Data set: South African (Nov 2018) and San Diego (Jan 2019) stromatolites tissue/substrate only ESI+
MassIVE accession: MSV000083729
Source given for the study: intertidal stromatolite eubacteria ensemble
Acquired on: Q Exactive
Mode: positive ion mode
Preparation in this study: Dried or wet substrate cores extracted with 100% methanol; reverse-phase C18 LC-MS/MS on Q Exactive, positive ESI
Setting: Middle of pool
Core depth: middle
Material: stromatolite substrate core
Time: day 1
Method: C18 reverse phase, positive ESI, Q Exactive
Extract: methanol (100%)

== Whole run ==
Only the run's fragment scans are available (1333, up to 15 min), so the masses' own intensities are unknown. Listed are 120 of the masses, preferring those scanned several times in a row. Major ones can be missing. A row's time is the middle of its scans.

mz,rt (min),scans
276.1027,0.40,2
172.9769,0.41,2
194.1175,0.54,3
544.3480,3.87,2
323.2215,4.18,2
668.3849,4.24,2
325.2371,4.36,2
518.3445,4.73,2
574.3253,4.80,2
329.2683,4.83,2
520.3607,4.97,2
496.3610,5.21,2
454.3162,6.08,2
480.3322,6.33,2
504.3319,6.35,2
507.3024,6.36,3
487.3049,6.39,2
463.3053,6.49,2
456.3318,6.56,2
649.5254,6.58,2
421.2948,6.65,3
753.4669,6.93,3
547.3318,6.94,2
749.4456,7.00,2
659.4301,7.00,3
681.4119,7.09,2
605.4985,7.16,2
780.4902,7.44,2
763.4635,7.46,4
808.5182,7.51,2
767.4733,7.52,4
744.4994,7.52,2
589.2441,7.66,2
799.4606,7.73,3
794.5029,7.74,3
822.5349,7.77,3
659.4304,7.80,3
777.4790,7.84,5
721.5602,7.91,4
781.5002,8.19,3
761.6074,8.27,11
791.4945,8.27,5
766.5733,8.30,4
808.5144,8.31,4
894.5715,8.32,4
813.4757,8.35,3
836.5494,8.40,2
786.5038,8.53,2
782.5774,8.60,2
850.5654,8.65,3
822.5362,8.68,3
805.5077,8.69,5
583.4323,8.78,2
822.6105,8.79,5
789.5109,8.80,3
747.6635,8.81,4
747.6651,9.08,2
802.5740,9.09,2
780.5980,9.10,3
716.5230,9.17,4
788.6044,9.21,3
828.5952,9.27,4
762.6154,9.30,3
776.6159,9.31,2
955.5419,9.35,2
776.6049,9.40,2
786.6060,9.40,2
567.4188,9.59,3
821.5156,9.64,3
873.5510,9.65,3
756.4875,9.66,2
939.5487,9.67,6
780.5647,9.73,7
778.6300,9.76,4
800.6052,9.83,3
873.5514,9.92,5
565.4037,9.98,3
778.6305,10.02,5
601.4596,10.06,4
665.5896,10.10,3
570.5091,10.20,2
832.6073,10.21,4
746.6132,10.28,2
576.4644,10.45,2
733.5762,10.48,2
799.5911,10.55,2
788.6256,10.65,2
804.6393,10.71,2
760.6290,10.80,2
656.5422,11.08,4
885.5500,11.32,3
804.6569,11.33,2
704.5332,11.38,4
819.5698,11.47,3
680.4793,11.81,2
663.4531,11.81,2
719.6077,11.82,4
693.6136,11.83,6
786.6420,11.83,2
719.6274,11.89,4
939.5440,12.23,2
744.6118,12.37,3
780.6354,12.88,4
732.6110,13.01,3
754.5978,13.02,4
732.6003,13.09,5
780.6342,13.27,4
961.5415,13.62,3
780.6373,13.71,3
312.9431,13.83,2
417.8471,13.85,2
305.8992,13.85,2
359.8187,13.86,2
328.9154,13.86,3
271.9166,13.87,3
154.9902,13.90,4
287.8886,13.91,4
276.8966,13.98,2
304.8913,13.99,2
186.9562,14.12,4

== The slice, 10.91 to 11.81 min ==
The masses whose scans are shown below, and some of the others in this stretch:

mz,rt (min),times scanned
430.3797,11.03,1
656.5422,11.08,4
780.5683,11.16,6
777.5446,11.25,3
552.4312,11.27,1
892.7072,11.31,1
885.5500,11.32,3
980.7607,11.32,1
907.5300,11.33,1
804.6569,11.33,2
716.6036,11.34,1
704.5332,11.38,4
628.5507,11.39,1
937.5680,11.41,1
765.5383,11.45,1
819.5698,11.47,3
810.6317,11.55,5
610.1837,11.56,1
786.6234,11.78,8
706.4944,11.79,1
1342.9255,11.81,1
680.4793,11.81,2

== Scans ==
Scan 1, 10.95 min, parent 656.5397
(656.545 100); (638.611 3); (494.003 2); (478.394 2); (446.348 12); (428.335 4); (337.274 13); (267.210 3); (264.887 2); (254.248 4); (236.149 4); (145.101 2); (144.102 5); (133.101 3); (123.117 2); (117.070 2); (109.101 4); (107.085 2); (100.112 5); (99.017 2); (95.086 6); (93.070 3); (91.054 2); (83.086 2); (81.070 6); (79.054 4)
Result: Fragments with one fitting formula: 145.101 C11H13+, 144.102 C7H14NO2+, 133.101 C10H13+, 123.117 C9H15+, 117.070 C9H9+, 109.101 C8H13+, 107.085 C8H11+, 100.112 C6H14N+, 95.086 C7H11+, 93.070 C7H9+, 91.054 C7H7+, 83.086 C6H11+, 81.070 C6H9+, 79.054 C6H7+. Often a marker: 91.054 (benzyl or tropylium); isomers are possible. Formula: undetermined. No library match.

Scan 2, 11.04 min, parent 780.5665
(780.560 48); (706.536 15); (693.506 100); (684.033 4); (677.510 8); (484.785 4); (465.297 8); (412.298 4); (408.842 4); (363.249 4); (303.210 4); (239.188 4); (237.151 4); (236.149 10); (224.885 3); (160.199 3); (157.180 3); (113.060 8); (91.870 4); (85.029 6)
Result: Fragments with one fitting formula: 113.060 C6H9O2+, 85.029 C4H5O2+. Formula: undetermined. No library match.

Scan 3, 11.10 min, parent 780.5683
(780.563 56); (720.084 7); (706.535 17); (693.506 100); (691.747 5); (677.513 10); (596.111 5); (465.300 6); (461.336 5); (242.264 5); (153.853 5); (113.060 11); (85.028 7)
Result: Fragments with one fitting formula: 113.060 C6H9O2+, 85.028 C4H5O2+. Formula: undetermined. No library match.

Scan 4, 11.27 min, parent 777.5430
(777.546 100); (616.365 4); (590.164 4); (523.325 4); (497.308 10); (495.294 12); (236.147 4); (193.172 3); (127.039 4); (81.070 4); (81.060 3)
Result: Fragments with one fitting formula: 127.039 C6H7O3+, 81.070 C6H9+. Formula: undetermined. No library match.

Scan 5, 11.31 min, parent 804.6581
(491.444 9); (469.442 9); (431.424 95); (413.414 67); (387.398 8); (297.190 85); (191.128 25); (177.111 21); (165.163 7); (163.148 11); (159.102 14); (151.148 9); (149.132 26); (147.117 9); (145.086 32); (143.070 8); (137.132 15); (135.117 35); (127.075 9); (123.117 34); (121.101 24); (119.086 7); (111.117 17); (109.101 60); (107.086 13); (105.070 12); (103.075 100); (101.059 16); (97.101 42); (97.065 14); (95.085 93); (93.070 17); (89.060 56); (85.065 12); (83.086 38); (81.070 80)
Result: Fragments with one fitting formula: 165.163 C12H21+, 163.148 C12H19+, 159.102 C8H15O3+, 151.148 C11H19+, 149.132 C11H17+, 147.117 C11H15+, 145.086 C7H13O3+, 137.132 C10H17+, 135.117 C10H15+, 123.117 C9H15+, 121.101 C9H13+, 119.086 C9H11+, 111.117 C8H15+, 109.101 C8H13+, 107.086 C8H11+, 105.070 C8H9+, 103.075 C5H11O2+, 97.101 C7H13+, 97.065 C6H9O+, 95.085 C7H11+, 93.070 C7H9+, 89.060 C4H9O2+, 85.065 C5H9O+, 83.086 C6H11+, 81.070 C6H9+. Often a marker: 89.060 (polyethylene glycol unit); isomers are possible. Formula: undetermined. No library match.

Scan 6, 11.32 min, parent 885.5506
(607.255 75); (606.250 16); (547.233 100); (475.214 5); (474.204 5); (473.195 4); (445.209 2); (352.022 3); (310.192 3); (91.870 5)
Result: [M+H]+ of C55H72N4O6; a weak lead is Pheophytin-b, C=Cc1c(C)c2cc3nc(c4c5[nH]c(cc6nc(cc1[nH]2)C(C=O)=C6CC)c(C)c5C(=O)C4C(=O)OC)C(CCC(=O)OCC=C(C)CCCC(C)CCCC(C)CCCC(C)C)C3C or something close to it. Class: Tetrapyrroles and derivatives.
Peak formulas, by exact mass:
- m/z 547.233 C33H31N4O4+
- m/z 606.250 C35H34N4O6+•
- m/z 607.255 C35H35N4O6+

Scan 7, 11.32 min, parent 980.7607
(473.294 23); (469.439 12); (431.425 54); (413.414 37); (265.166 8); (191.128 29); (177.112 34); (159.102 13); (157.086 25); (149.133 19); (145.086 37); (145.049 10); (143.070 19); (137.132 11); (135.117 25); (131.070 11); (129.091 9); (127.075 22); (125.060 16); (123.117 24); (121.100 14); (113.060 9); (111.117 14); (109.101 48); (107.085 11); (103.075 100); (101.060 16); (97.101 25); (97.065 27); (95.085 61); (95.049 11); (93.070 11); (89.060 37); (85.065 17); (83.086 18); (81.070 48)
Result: Fragments with one fitting formula: 159.102 C8H15O3+, 157.086 C8H13O3+, 149.133 C11H17+, 137.132 C10H17+, 135.117 C10H15+, 125.060 C7H9O2+, 123.117 C9H15+, 121.100 C9H13+, 111.117 C8H15+, 109.101 C8H13+, 107.085 C8H11+, 103.075 C5H11O2+, 101.060 C5H9O2+, 97.101 C7H13+, 95.085 C7H11+, 93.070 C7H9+, 89.060 C4H9O2+, 85.065 C5H9O+, 83.086 C6H11+, 81.070 C6H9+. Often a marker: 89.060 (polyethylene glycol unit); isomers are possible. Formula: undetermined. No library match.

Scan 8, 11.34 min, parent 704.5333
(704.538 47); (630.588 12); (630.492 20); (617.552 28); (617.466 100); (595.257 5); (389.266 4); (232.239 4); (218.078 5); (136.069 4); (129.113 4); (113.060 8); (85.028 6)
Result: Fragments with one fitting formula: 113.060 C6H9O2+, 85.028 C4H5O2+. Formula: undetermined. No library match.

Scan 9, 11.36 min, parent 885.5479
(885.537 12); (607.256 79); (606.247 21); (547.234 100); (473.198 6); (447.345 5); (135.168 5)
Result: [M+H]+ of C55H72N4O6; a weak lead is Pheophytin-b, C=Cc1c(C)c2cc3nc(c4c5[nH]c(cc6nc(cc1[nH]2)C(C=O)=C6CC)c(C)c5C(=O)C4C(=O)OC)C(CCC(=O)OCC=C(C)CCCC(C)CCCC(C)CCCC(C)C)C3C or something close to it. Class: Tetrapyrroles and derivatives.
Peak formulas, by exact mass:
- m/z 547.234 C33H31N4O4+
- m/z 606.247 C35H34N4O6+•
- m/z 607.256 C35H35N4O6+

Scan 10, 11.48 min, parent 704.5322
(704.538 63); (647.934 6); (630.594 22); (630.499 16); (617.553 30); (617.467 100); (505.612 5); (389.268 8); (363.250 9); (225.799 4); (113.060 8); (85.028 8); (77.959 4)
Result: Fragments with one fitting formula: 113.060 C6H9O2+, 85.028 C4H5O2+. Formula: undetermined. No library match.

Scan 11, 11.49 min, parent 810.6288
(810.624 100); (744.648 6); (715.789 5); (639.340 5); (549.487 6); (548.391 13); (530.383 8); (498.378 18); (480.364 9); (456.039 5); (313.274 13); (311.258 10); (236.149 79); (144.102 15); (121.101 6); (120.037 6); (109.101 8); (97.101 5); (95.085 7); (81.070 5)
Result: Fragments with one fitting formula: 144.102 C7H14NO2+, 121.101 C9H13+, 109.101 C8H13+, 97.101 C7H13+, 95.085 C7H11+, 81.070 C6H9+. Formula: undetermined. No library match.

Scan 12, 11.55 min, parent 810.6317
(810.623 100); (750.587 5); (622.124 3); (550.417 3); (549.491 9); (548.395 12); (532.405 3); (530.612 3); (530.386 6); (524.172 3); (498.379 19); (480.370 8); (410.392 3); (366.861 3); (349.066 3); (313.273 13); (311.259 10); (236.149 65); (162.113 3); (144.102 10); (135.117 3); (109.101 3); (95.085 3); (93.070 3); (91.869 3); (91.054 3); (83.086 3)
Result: Fragments with one fitting formula: 144.102 C7H14NO2+, 135.117 C10H15+, 91.054 C7H7+, 83.086 C6H11+. Formula: undetermined. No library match.

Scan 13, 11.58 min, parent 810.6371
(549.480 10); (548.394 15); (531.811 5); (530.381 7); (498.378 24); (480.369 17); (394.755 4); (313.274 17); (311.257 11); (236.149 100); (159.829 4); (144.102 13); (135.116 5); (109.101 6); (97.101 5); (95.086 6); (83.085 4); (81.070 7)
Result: Fragments with one fitting formula: 144.102 C7H14NO2+, 109.101 C8H13+, 97.101 C7H13+, 95.086 C7H11+, 81.070 C6H9+. Formula: undetermined. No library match.

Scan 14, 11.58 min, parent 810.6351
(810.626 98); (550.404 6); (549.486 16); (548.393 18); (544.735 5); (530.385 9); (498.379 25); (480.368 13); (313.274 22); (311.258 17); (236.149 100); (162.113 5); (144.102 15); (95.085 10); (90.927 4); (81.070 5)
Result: Fragments with one fitting formula: 144.102 C7H14NO2+, 95.085 C7H11+, 81.070 C6H9+. Formula: undetermined. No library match.

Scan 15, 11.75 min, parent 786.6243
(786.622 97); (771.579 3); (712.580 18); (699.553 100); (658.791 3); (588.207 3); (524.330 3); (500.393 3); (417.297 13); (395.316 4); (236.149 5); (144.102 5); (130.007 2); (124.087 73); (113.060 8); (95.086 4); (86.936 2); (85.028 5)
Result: Lipid: DGTS 38:5 (C48H83NO7, [M+H]+).
Peak formulas, by exact mass:
- m/z 85.028 C4H5O2+
- m/z 113.060 C6H9O2+
- m/z 144.102 C7H14NO2+
- m/z 236.149 C10H22NO5+
- m/z 395.316 C24H43O4+
- m/z 699.553 C44H75O6+ loss of C4H9NO
- m/z 786.622 C48H84NO7+ precursor

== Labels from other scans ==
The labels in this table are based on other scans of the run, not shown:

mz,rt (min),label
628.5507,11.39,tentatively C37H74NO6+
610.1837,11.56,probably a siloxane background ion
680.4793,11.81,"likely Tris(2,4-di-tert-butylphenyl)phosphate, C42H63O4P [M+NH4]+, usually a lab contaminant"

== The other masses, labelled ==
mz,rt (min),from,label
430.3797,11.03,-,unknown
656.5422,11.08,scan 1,unknown
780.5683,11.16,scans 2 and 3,unknown
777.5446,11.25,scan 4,unknown
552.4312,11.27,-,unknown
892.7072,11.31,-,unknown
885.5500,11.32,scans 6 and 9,"tentatively Pheophytin-b or an isomer, C55H72N4O6 [M+H]+"
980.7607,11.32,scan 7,unknown
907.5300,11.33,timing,probably [M+Na]+ of the molecule that gives 885.5500 (tentatively Pheophytin-b or an isomer)
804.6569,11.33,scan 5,unknown
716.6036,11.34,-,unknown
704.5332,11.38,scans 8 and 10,unknown
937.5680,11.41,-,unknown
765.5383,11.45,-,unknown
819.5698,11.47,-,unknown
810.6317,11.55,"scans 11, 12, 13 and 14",unknown
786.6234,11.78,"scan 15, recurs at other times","DGTS 38:5, C48H83NO7 [M+H]+ (perhaps background, or a peak's tail)"
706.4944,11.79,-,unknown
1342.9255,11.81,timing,"probably [2M+NH4]+ of the molecule that gives 680.4793 (likely Tris(2,4-di-tert-butylphenyl)phosphate), usually a lab contaminant"

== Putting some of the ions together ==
- At 11.32 min, 2 masses probably come from one molecule, tentatively Pheophytin-b or an isomer (C55H72N4O6): 885.5500 [M+H]+ and 907.5300 [M+Na]+.
- At 11.81 min, 2 masses probably come from one molecule, likely Tris(2,4-di-tert-butylphenyl)phosphate (C42H63O4P), usually a lab contaminant: 680.4793 [M+NH4]+ and 1342.9255 [2M+NH4]+.